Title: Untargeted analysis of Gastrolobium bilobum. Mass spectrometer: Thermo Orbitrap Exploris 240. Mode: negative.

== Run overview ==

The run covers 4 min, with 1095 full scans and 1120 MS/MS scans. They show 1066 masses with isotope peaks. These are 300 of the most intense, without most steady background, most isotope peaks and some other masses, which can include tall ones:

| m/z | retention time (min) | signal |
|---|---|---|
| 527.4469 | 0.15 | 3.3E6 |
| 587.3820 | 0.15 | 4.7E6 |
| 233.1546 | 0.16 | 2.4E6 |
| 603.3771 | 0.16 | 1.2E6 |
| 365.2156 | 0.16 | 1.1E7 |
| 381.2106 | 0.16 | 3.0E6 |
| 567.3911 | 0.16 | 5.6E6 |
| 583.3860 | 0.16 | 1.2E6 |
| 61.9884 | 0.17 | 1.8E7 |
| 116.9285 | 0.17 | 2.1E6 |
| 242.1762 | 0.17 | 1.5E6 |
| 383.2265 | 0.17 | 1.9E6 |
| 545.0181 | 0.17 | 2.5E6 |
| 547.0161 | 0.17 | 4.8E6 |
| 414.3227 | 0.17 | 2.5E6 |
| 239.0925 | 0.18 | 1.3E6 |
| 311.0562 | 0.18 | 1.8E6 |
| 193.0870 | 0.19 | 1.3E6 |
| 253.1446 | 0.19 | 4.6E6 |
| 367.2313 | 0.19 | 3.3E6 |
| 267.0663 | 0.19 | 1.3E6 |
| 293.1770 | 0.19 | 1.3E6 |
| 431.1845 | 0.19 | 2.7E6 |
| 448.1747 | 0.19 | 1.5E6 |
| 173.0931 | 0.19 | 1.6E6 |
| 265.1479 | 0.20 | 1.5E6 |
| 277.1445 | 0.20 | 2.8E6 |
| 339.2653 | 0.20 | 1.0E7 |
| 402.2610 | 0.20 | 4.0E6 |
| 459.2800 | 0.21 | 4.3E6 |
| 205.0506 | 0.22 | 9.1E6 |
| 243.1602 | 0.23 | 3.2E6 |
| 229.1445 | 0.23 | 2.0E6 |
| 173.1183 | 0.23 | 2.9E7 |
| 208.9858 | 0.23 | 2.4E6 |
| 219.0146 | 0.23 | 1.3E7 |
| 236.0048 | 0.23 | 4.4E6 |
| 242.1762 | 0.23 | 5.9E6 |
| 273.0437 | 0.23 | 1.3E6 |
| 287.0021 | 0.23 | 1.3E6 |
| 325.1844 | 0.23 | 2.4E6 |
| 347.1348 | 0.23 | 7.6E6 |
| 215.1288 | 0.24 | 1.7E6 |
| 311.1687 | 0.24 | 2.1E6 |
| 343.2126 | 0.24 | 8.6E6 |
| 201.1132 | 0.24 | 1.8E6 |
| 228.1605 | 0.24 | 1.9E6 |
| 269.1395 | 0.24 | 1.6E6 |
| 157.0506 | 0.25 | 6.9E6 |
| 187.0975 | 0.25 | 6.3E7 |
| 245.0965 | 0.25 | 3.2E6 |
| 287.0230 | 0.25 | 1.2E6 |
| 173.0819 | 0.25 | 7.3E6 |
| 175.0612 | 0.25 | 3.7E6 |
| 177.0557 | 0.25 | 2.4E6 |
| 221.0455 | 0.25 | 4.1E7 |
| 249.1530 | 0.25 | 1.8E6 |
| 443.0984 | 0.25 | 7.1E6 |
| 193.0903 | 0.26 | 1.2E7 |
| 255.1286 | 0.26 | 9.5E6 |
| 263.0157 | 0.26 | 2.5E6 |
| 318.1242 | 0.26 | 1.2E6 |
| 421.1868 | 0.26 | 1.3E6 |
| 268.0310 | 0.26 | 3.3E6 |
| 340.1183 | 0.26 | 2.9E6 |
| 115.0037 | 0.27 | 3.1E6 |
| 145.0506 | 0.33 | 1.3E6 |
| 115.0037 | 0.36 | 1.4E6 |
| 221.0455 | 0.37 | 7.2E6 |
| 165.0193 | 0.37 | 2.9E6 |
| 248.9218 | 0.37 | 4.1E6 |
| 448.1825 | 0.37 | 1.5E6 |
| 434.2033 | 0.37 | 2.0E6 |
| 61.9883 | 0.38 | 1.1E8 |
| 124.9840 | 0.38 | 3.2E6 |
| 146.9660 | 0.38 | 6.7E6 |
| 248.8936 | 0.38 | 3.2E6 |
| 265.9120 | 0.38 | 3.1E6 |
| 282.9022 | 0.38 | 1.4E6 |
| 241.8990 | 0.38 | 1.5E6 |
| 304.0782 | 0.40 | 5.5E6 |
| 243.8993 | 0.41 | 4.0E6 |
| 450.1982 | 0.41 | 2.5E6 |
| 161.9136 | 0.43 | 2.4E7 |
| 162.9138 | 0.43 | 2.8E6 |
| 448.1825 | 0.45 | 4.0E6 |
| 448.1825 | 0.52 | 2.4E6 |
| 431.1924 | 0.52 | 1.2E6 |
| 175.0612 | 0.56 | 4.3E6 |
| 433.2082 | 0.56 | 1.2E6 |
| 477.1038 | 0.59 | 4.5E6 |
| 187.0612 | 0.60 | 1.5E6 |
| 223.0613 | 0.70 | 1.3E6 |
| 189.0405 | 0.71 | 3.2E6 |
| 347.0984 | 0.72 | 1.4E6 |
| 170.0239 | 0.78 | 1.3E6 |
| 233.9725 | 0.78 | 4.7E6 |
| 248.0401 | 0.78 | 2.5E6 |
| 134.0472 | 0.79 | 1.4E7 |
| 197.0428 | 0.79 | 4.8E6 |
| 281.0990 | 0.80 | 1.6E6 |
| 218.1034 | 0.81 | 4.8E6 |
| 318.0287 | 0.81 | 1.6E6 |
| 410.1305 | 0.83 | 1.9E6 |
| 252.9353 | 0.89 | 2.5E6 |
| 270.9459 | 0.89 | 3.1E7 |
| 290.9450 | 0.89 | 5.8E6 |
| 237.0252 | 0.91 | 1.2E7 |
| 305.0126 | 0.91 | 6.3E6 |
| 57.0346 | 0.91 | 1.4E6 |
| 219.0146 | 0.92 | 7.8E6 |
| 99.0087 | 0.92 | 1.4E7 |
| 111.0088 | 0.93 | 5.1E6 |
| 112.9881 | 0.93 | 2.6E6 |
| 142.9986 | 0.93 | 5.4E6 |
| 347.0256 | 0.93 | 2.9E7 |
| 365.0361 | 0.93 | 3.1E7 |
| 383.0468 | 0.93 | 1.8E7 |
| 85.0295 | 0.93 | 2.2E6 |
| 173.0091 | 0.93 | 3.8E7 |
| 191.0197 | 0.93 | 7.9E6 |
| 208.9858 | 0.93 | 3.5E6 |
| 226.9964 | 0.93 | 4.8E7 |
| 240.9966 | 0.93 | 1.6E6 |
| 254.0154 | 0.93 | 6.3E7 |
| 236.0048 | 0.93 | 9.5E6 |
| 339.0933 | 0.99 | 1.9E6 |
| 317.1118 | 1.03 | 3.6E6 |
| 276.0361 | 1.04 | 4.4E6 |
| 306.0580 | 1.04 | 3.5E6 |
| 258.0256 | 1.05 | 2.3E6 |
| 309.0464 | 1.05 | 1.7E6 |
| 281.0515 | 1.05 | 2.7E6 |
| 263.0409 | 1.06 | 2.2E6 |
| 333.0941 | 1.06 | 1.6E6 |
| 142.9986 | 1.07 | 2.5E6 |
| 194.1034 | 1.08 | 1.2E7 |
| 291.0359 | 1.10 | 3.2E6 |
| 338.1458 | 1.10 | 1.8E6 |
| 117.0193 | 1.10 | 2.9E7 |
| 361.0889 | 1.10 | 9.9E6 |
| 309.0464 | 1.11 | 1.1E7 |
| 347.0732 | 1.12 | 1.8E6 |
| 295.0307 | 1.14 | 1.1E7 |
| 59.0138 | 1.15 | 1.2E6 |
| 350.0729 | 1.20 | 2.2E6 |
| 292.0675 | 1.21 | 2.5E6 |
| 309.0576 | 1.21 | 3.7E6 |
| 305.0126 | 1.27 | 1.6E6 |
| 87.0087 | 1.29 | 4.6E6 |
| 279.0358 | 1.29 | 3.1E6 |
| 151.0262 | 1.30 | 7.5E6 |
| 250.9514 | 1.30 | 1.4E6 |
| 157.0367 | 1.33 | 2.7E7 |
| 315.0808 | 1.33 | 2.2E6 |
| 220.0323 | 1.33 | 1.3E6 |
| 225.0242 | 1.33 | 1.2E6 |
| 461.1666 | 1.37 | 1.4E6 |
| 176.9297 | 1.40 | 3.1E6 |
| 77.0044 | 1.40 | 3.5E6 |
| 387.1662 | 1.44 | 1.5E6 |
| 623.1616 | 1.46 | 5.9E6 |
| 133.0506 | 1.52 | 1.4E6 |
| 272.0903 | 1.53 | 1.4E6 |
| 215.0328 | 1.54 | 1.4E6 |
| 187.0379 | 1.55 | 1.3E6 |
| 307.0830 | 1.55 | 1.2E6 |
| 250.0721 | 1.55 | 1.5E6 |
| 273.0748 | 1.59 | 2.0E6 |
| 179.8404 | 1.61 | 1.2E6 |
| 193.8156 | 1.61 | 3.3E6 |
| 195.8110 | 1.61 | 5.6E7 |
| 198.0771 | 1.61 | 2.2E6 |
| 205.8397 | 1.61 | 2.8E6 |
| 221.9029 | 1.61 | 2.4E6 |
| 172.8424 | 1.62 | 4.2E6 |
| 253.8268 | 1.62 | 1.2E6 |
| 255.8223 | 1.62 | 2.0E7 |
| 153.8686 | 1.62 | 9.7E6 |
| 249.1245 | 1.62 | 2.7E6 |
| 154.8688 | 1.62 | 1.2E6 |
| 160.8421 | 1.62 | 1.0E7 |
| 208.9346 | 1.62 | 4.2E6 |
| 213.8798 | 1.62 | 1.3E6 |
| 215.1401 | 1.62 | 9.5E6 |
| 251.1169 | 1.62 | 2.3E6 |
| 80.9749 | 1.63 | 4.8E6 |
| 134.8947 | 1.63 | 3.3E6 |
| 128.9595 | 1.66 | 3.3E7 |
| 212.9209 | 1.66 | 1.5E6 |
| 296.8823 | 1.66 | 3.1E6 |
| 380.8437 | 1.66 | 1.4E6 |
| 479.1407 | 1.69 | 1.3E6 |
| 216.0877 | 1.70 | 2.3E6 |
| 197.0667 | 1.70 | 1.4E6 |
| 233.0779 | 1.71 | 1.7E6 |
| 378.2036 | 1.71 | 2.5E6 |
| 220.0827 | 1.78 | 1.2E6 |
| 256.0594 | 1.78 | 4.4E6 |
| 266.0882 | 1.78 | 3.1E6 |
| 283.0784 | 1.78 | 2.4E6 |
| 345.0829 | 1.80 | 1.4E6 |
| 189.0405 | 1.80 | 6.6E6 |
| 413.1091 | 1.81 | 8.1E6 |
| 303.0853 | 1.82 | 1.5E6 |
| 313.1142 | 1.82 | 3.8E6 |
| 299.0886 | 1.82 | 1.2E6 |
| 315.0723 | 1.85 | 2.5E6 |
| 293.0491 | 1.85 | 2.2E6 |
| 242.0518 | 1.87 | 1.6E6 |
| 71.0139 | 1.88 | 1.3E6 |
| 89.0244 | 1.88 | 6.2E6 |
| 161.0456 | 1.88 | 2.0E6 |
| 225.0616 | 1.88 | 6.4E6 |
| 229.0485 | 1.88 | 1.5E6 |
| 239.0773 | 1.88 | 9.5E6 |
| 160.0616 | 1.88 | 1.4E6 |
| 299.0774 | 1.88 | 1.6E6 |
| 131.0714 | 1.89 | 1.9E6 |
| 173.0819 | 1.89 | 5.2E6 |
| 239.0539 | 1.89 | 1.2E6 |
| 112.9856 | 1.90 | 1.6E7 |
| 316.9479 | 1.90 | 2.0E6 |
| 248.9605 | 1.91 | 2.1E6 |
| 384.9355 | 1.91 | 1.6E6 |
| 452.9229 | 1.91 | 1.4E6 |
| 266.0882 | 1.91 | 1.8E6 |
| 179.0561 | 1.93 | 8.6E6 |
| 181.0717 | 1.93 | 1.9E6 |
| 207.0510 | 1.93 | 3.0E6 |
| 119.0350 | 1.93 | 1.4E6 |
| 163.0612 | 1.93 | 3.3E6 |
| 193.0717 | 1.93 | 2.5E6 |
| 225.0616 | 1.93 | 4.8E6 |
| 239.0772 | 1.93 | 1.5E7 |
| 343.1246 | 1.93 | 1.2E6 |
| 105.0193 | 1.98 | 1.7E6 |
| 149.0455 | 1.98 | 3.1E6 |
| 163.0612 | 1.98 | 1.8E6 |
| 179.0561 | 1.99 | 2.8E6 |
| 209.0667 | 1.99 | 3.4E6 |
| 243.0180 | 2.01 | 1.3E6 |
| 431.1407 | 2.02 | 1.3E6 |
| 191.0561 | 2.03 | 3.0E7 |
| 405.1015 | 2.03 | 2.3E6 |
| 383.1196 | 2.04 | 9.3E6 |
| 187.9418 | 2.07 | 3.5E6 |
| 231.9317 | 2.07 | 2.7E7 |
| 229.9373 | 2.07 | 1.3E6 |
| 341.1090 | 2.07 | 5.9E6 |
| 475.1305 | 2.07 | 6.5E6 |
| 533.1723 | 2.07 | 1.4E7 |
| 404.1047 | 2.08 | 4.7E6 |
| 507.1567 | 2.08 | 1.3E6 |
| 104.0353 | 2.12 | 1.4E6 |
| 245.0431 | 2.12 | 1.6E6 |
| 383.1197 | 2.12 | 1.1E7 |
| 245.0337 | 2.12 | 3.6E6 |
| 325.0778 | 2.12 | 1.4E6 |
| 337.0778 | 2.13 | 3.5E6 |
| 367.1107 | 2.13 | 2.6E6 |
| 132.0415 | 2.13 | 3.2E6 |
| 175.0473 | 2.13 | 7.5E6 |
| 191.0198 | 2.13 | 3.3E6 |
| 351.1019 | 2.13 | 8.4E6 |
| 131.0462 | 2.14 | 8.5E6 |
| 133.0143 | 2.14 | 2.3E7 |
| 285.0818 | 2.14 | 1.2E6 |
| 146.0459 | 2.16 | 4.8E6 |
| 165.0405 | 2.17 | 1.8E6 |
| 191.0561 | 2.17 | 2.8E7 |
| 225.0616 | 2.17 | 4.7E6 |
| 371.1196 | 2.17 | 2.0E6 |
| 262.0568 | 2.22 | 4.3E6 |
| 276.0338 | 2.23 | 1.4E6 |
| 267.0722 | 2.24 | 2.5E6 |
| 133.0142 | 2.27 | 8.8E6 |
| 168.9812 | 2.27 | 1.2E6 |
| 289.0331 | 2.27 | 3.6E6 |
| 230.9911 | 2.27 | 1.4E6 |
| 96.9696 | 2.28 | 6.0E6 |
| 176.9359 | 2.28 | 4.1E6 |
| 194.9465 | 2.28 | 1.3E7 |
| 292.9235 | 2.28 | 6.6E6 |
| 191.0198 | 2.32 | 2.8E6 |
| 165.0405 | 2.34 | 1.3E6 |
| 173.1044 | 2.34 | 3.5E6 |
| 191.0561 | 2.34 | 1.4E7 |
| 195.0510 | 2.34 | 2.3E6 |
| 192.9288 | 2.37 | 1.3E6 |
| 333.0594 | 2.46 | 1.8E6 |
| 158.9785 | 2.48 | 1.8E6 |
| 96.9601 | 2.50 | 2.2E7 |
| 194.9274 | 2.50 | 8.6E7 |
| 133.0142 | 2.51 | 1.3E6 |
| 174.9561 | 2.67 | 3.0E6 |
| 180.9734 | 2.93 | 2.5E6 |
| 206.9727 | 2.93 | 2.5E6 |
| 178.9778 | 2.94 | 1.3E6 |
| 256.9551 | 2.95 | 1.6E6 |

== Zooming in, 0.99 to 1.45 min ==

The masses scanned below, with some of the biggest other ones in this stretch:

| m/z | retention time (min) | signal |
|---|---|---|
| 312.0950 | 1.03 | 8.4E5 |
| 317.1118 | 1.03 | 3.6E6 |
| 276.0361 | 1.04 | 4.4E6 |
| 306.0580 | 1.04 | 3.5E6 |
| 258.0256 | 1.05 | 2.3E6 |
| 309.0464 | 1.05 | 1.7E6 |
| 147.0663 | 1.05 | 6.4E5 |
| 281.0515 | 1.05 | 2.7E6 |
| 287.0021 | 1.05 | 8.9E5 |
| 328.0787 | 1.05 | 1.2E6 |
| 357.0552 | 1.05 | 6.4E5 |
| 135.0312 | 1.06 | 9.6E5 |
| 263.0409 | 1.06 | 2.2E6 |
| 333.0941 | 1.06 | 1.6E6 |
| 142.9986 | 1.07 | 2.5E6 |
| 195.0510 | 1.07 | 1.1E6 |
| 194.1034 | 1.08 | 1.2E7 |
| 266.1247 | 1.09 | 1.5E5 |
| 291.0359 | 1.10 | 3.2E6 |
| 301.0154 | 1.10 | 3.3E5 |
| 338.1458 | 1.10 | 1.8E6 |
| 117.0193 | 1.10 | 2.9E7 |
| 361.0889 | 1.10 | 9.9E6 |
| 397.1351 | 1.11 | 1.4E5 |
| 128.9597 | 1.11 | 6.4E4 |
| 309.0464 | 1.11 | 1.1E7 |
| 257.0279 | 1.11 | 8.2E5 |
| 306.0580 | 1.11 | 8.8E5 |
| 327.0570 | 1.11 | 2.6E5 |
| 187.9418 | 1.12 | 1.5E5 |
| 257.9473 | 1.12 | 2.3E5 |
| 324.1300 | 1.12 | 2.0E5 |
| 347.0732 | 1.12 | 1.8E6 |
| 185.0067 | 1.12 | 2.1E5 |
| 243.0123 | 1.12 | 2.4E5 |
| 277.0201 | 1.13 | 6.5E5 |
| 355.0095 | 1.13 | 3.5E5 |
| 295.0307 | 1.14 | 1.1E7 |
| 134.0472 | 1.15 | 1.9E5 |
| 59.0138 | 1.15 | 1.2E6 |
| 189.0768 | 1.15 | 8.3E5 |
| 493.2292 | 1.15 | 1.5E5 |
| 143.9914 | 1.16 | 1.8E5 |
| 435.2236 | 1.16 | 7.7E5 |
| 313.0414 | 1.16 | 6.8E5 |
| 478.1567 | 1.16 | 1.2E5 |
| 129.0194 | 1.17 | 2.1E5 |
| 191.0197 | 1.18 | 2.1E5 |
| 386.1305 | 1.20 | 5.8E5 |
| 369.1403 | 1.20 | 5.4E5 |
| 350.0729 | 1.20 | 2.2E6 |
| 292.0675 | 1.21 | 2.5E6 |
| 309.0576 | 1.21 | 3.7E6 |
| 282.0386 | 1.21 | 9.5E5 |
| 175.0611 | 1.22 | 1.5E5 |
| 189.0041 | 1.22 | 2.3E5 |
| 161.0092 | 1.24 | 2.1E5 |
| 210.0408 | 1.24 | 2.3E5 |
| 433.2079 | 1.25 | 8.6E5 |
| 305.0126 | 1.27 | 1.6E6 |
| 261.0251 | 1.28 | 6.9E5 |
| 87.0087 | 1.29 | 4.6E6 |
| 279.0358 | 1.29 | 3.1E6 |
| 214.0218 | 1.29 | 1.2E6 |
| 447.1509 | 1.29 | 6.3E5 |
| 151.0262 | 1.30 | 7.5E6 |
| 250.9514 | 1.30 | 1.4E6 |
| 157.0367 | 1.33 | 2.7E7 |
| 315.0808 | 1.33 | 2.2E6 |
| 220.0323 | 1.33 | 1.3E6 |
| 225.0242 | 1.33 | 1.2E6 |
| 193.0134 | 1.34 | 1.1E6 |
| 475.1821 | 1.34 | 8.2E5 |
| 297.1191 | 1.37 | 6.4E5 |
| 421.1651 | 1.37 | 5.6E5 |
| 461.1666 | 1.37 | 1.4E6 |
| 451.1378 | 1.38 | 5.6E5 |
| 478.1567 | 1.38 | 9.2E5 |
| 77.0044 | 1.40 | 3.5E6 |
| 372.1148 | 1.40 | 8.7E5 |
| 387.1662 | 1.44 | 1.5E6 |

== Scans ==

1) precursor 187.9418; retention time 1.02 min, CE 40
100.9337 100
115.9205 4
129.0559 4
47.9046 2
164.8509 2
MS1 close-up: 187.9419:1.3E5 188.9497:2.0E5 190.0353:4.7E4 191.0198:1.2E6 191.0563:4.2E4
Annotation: Reads as inorganic or metal-containing ion.

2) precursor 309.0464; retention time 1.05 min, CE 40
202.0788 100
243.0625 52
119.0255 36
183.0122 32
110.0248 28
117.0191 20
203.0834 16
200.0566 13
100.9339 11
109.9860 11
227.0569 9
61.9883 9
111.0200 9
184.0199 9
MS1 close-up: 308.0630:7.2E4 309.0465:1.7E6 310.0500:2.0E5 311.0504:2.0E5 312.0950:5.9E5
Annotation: Tentative composition C10H13O11-. This scan alone may not settle the call. Much of the strong signal is not assigned to this ion.

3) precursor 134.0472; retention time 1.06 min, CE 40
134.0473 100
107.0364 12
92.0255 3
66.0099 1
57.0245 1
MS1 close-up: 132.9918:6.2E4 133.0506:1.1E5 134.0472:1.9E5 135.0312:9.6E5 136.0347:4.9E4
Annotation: Likely Adenine, Nc1nc[nH]c2ncnc1-2 (C5H5N5, [M-H]-).
Possible structures for C5H5N5 [M-H]- (probability): Adenine, Nc1nc[nH]c2ncnc1-2: 76% | 1H-Pyrazolo[3,4-d]pyrimidin-4-amine, Nc1ncnc2[nH]ncc12: 3% | something else: 21%
Peak formulas, by exact mass: 92.0255 C4H2N3- (loss of CH2N2) | 107.0364 C4H3N4- (loss of HCN) | 134.0473 C5H4N5- precursor

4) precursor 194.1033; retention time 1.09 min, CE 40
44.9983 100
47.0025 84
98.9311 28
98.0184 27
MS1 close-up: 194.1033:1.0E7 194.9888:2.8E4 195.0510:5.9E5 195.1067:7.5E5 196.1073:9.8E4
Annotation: Composition C7H16NO5-; not identified further.

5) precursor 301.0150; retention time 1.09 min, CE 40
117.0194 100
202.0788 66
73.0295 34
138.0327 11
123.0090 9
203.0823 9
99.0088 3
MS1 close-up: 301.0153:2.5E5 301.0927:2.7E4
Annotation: Small ions: 117.0194 C4H5O4-, 73.0295 C3H5O2-.

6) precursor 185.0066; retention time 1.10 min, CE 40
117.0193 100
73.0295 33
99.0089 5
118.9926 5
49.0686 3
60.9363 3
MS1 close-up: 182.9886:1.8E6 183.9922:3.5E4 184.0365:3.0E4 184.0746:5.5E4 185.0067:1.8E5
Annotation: [M-H+HCOONa]- of C4H6O4; best candidate, uncertain: Succinic acid, O=C(O)CCC(=O)O. Another ion of the same compound would help confirm this.
Peak formulas, by exact mass: 73.0295 C3H5O2- (loss of C2HNaO4) | 99.0089 C4H3O3- (loss of CH3NaO3) | 117.0193 C4H5O4- (loss of CHNaO2)

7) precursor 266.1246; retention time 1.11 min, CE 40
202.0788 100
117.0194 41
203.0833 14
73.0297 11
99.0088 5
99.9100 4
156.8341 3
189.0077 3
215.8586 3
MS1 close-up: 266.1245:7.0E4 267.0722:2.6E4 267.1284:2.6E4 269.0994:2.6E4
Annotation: Small ions: 117.0194 C4H5O4-, 73.0297 C3H5O2-.

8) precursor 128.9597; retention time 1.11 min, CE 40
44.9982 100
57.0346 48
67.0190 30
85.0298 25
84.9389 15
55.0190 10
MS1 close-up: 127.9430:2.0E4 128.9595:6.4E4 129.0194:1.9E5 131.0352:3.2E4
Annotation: No confident match or formula. The spectrum may be mixed.

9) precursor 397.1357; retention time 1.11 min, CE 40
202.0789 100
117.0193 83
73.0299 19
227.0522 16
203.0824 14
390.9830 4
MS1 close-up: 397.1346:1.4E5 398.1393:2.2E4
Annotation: Precursor loses C12H20O10 to 73.0299. Small ions: 117.0193 C4H5O4-, 73.0299 C3H5O2-. Tentative formulas, best first: C16H21N4O8-, score 0.14.

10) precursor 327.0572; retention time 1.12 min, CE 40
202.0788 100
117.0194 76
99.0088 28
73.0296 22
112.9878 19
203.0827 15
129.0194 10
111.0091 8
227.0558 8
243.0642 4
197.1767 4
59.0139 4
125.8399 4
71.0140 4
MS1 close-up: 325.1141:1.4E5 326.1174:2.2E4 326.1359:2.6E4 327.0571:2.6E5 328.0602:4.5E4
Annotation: Tentative composition C10H15O12-. Another ion of the same compound would help confirm this.
Peak formulas, by exact mass: 73.0296 C3H5O2- | 99.0088 C4H3O3- | 111.0091 C5H3O3- | 112.9878 C4HO4- | 117.0194 C4H5O4- | 129.0194 C5H5O4- (loss of C5H10O8)

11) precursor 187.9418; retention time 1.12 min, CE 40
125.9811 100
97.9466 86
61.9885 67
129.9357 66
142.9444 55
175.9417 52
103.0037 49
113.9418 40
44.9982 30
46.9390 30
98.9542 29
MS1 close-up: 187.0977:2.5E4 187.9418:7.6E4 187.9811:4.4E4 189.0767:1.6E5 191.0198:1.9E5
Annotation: Reads as inorganic or metal-containing ion.

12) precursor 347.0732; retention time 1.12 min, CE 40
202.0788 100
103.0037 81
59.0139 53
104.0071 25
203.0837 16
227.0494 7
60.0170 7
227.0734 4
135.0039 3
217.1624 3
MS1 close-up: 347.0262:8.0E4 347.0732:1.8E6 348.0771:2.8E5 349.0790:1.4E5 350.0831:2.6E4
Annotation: Small ions: 103.0037 C3H3O4-, 59.0139 C2H3O2-.

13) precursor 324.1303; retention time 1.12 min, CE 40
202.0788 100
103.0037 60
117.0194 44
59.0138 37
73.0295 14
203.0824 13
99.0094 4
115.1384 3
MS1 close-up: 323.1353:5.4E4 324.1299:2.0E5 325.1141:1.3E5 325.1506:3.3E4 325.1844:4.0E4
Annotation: Small ions: 117.0194 C4H5O4-, 103.0037 C3H3O4-, 73.0295 C3H5O2-, 59.0138 C2H3O2-.

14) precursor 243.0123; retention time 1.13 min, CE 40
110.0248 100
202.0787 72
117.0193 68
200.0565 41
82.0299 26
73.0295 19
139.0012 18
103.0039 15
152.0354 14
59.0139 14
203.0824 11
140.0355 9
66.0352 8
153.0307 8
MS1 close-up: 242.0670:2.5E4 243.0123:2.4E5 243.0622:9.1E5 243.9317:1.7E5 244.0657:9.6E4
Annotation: Composition C7H6F3O6-; not identified further. Another ion of the same compound would help confirm this. Much of the strong signal is not assigned to this ion. The spectrum may be mixed.

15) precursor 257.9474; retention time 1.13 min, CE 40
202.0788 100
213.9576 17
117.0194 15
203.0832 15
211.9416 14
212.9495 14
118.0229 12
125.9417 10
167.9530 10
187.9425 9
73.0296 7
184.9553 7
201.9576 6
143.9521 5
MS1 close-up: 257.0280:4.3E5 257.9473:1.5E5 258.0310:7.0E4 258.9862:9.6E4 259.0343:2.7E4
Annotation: Precursor loses CO2 to 213.9576, CH2O2 to 211.9416.

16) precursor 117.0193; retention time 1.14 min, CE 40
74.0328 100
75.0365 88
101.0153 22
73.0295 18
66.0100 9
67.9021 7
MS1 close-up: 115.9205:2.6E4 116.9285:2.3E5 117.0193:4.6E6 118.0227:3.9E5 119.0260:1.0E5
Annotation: Appears at about the same time as scan 6, and the two masses fit one molecule, C4H6O4, as [M-H+HCOONa]- there and [M-H]- here. So this ion is probably C4H5O4-.

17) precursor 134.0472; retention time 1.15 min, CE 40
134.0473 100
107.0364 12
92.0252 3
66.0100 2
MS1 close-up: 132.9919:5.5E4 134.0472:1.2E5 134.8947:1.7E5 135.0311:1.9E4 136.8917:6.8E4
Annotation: [M-H]- of C5H5N5; best candidate, uncertain: Adenine, Nc1nc[nH]c2ncnc1-2.
Possible structures for C5H5N5 [M-H]- (probability): Adenine, Nc1nc[nH]c2ncnc1-2: 60% | 1H-Pyrazolo[3,4-d]pyrimidin-4-amine, Nc1ncnc2[nH]ncc12: 8% | something else: 32%
Peak formulas, by exact mass: 92.0252 C4H2N3- (loss of CH2N2) | 107.0364 C4H3N4- (loss of HCN) | 134.0473 C5H4N5- precursor

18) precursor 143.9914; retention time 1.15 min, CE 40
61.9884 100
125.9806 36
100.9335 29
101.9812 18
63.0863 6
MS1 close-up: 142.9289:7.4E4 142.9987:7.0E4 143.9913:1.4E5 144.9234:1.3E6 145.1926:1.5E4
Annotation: Precursor loses H2O to 125.9806, C2H2O to 101.9812.

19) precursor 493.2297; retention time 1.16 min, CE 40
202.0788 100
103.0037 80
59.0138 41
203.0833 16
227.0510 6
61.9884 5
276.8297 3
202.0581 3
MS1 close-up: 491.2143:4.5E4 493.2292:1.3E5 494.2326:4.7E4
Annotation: Small ions: 103.0037 C3H3O4-, 59.0138 C2H3O2-.

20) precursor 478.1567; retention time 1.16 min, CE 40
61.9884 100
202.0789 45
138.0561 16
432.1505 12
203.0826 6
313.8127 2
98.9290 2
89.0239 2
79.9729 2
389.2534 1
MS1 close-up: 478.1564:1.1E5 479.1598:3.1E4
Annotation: Level 4: C19H28NO13-.
Peak formulas, by exact mass: 138.0561 C7H8NO2- | 432.1505 C18H26NO11- (loss of CH2O2)

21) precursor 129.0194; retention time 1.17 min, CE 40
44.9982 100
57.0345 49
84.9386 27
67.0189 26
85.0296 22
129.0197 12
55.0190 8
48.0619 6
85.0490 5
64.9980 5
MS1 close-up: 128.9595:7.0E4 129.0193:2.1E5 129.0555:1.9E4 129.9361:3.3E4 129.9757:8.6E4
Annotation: Composition C5H5O4-; not identified further.
Peak formulas, by exact mass: 44.9982 CHO2- (loss of C4H4O2) | 55.0190 C3H3O- (loss of C2H2O3) | 57.0345 C3H5O- (loss of C2O3) | 67.0189 C4H3O- (loss of CH2O3) | 85.0296 C4H5O2- (loss of CO2) | 129.0197 C5H5O4- precursor

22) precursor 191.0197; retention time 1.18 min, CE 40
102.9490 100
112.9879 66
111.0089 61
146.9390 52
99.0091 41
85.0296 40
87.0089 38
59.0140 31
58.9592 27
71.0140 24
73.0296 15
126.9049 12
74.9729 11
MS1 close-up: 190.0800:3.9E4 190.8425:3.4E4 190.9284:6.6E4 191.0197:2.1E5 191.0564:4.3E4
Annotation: Likely formula C6H8O7 ([M-H]-, ion C6H7O7-).
Possible structures for C6H8O7 [M-H]- (probability): 5-[(1S)-1,2-dihydroxyethyl]-3,3-dihydroxyoxolane-2,4-dione, O=C1OC(C(O)CO)C(=O)C1(O)O: 6% | 5-[(1S)-1,2-dihydroxyethyl]-3,4,5-trihydroxyfuran-2-one, O=C1OC(O)(C(O)CO)C(O)=C1O: 4% | something else: 90%
Peak formulas, by exact mass: 59.0140 C2H3O2- (loss of C4H4O5) | 71.0140 C3H3O2- (loss of C3H4O5) | 73.0296 C3H5O2- (loss of C3H2O5) | 85.0296 C4H5O2- (loss of C2H2O5) | 87.0089 C3H3O3- (loss of C3H4O4) | 99.0091 C4H3O3- (loss of C2H4O4) | 111.0089 C5H3O3- (loss of CH4O4) | 112.9879 C4HO4- (loss of C2H6O3)

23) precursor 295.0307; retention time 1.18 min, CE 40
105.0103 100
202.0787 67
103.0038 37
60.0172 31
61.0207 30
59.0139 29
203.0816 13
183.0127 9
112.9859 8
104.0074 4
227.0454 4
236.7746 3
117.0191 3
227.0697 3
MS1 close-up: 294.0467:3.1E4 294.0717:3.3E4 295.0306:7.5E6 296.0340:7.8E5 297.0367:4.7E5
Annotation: Small ions: 103.0038 C3H3O4-, 59.0139 C2H3O2-.

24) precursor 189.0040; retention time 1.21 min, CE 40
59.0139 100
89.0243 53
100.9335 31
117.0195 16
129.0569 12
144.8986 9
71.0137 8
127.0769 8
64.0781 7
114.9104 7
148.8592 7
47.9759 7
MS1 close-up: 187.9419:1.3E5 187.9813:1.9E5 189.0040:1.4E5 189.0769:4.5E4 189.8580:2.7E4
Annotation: Composition C6H5O7-; not identified further. Another ion of the same compound would help confirm this.
Peak formulas, by exact mass: 59.0139 C2H3O2- (loss of C4H2O5) | 71.0137 C3H3O2- (loss of C3H2O5) | 89.0243 C3H5O3- (loss of C3O4) | 117.0195 C4H5O4- (loss of C2O3)

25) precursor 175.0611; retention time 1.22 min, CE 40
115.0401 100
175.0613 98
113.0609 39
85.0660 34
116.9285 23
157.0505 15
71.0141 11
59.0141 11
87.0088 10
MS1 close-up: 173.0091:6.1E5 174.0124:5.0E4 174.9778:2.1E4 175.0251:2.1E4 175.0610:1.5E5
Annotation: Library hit: 2-Isopropylmalic acid; C7H12O5; [M-H]-; CC(C)C(O)(CC(=O)O)C(=O)O. No standard was run, so an isomer is possible. Compound class: Lipids and lipid-like molecules > Fatty Acyls.
Peak formulas, by exact mass: 59.0141 C2H3O2- acetate or sugar cross-ring ion | 85.0660 C5H9O- (loss of C2H2O4) | 113.0609 C6H9O2- (loss of CH2O3) | 115.0401 C5H7O3- (loss of C2H4O2) | 157.0505 C7H9O4- (loss of H2O) | 175.0613 C7H11O5- precursor

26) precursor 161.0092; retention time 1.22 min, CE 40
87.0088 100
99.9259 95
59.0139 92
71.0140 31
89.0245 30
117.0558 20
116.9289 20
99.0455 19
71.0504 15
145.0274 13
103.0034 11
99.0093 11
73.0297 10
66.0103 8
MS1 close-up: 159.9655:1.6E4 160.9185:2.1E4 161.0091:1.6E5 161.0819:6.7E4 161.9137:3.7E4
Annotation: Composition C5H5O6-; not identified further.
Peak formulas, by exact mass: 59.0139 C2H3O2- (loss of C3H2O4) | 71.0140 C3H3O2- (loss of C2H2O4) | 73.0297 C3H5O2- (loss of C2O4) | 87.0088 C3H3O3- (loss of C2H2O3) | 89.0245 C3H5O3- (loss of C2O3) | 99.0093 C4H3O3- (loss of CH2O3) | 103.0034 C3H3O4- (loss of C2H2O2)

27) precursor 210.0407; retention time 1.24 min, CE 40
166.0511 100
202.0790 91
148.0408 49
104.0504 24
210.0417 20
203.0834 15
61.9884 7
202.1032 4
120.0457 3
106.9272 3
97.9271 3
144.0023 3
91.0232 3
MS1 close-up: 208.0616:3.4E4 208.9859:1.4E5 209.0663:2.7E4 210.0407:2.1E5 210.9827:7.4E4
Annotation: Likely formula C9H9NO5 ([M-H]-, ion C9H8NO5-).
Possible structures for C9H9NO5 [M-H]- (probability): Betalamic acid, O=CC=C1C=C(C(=O)O)NC(C(=O)O)C1: 7% | O=C(O)C(=O)C=CC1=CNC(C(=O)O)C1: 6% | O=CC(C(=O)O)=C1C=CNC(C(=O)O)C1: 5% | something else: 82%
Peak formulas, by exact mass: 104.0504 C7H6N- (loss of C2H2O5) | 148.0408 C8H6NO2- (loss of CH2O3) | 166.0511 C8H8NO3- (loss of CO2) | 210.0417 C9H8NO5- precursor

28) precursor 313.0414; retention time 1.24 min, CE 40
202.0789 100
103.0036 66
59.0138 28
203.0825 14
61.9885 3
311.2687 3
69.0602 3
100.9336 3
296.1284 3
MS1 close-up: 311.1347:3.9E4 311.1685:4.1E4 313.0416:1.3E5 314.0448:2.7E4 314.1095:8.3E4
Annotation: Small ions: 103.0036 C3H3O4-, 59.0138 C2H3O2-.

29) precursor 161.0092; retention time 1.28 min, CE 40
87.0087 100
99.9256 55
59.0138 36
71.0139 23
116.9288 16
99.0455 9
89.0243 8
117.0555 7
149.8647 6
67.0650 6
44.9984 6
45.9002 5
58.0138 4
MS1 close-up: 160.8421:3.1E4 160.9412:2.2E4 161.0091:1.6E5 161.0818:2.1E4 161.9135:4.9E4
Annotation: Composition C5H5O6-; not identified further. Another ion of the same compound would help confirm this.
Peak formulas, by exact mass: 44.9984 CHO2- (loss of C4H4O4) | 59.0138 C2H3O2- (loss of C3H2O4) | 71.0139 C3H3O2- (loss of C2H2O4) | 87.0087 C3H3O3- (loss of C2H2O3) | 89.0243 C3H5O3- (loss of C2O3)

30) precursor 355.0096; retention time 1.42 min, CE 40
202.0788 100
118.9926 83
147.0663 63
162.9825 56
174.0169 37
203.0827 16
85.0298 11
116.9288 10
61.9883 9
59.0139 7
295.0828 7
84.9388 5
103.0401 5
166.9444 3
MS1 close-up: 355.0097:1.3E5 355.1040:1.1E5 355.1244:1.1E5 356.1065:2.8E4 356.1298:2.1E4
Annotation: Small ions: 147.0663 C6H11O4-, 85.0298 C4H5O2-, 59.0139 C2H3O2-. The spectrum may be mixed.

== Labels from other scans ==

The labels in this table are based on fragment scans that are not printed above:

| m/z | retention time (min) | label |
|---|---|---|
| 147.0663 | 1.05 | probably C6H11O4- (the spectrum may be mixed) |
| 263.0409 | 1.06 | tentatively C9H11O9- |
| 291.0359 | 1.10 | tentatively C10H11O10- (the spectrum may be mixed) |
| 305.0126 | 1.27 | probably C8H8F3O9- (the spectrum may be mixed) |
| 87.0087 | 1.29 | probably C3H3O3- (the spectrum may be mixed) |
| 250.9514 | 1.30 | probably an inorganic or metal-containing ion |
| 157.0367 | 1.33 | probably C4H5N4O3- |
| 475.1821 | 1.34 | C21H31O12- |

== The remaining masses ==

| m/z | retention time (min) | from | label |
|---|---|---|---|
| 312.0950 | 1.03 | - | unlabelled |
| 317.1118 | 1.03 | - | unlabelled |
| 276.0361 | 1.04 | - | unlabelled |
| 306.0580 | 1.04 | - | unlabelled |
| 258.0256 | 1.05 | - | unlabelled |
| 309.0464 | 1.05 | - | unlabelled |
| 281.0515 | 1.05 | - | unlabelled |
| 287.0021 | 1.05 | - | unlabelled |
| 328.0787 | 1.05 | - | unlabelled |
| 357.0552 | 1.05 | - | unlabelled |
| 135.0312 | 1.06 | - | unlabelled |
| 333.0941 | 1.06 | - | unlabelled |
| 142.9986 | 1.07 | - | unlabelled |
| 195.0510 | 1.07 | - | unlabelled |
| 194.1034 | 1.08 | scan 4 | probably C7H16NO5- |
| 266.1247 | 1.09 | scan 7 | unlabelled |
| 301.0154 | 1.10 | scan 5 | unlabelled |
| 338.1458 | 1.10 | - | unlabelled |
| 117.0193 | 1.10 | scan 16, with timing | probably [M-H]- of the molecule that gives 185.0067 (tentatively Succinic acid) |
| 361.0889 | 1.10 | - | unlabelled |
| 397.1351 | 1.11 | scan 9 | unlabelled |
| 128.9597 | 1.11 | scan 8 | unlabelled |
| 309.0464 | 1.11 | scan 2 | tentatively C10H13O11- (the spectrum may be mixed) |
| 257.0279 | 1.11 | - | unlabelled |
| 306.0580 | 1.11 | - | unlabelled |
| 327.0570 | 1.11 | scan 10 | tentatively C10H15O12- |
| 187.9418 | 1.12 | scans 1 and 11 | probably an inorganic or metal-containing ion |
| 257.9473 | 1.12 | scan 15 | unlabelled |
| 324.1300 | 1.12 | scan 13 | unlabelled |
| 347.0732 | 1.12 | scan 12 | unlabelled |
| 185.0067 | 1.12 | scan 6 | tentatively Succinic acid, C4H6O4 [M-H+HCOONa]- |
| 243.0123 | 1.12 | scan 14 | probably C7H6F3O6- (the spectrum may be mixed) |
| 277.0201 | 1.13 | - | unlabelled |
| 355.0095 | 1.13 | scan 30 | unlabelled |
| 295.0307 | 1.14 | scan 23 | unlabelled |
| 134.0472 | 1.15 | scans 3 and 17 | likely Adenine, C5H5N5 [M-H]- |
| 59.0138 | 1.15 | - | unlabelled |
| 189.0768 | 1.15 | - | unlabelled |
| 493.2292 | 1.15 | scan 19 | unlabelled |
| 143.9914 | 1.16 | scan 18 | unlabelled |
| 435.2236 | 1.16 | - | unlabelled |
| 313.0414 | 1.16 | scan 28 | unlabelled |
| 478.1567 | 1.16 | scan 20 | C19H28NO13- |
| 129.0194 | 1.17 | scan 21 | C5H5O4- |
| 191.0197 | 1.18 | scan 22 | probably C6H8O7 [M-H]- |
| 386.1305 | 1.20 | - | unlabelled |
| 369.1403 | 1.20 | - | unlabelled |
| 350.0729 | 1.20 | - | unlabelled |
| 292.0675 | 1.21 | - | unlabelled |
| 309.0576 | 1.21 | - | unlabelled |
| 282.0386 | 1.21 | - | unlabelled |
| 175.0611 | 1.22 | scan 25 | putatively 2-Isopropylmalic acid, C7H12O5 [M-H]- |
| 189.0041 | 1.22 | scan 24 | probably C6H5O7- |
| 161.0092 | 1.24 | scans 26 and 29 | C5H5O6- |
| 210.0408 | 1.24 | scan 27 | probably C9H9NO5 [M-H]- |
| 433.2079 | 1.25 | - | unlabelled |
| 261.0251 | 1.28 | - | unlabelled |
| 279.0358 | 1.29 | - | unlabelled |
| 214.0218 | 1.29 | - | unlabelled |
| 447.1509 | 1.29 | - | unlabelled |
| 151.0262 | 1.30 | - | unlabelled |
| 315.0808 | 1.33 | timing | probably [2M-H]- of the molecule that gives 157.0367 (C4H6N4O3) |
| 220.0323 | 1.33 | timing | probably [M+NO3]- of the molecule that gives 157.0367 (C4H6N4O3) |
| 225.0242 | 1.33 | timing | probably [M-H+HCOONa]- of the molecule that gives 157.0367 (C4H6N4O3) |
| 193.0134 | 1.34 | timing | probably [M+Cl]- of the molecule that gives 157.0367 (C4H6N4O3) |
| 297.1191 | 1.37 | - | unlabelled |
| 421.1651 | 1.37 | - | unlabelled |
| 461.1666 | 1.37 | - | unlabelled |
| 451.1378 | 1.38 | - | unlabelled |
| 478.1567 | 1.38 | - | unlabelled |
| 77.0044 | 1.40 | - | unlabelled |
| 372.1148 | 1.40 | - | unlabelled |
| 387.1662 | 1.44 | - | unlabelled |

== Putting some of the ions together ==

- At 1.12 min, 2 masses probably come from one molecule, tentatively Succinic acid (C4H6O4): 185.0067 [M-H+HCOONa]- and 117.0193 [M-H]-.
- At 1.33 min, 5 masses probably come from one molecule, C4H6N4O3: 157.0367 [M-H]-, 193.0134 [M+Cl]-, 220.0323 [M+NO3]-, 225.0242 [M-H+HCOONa]- and 315.0808 [2M-H]-.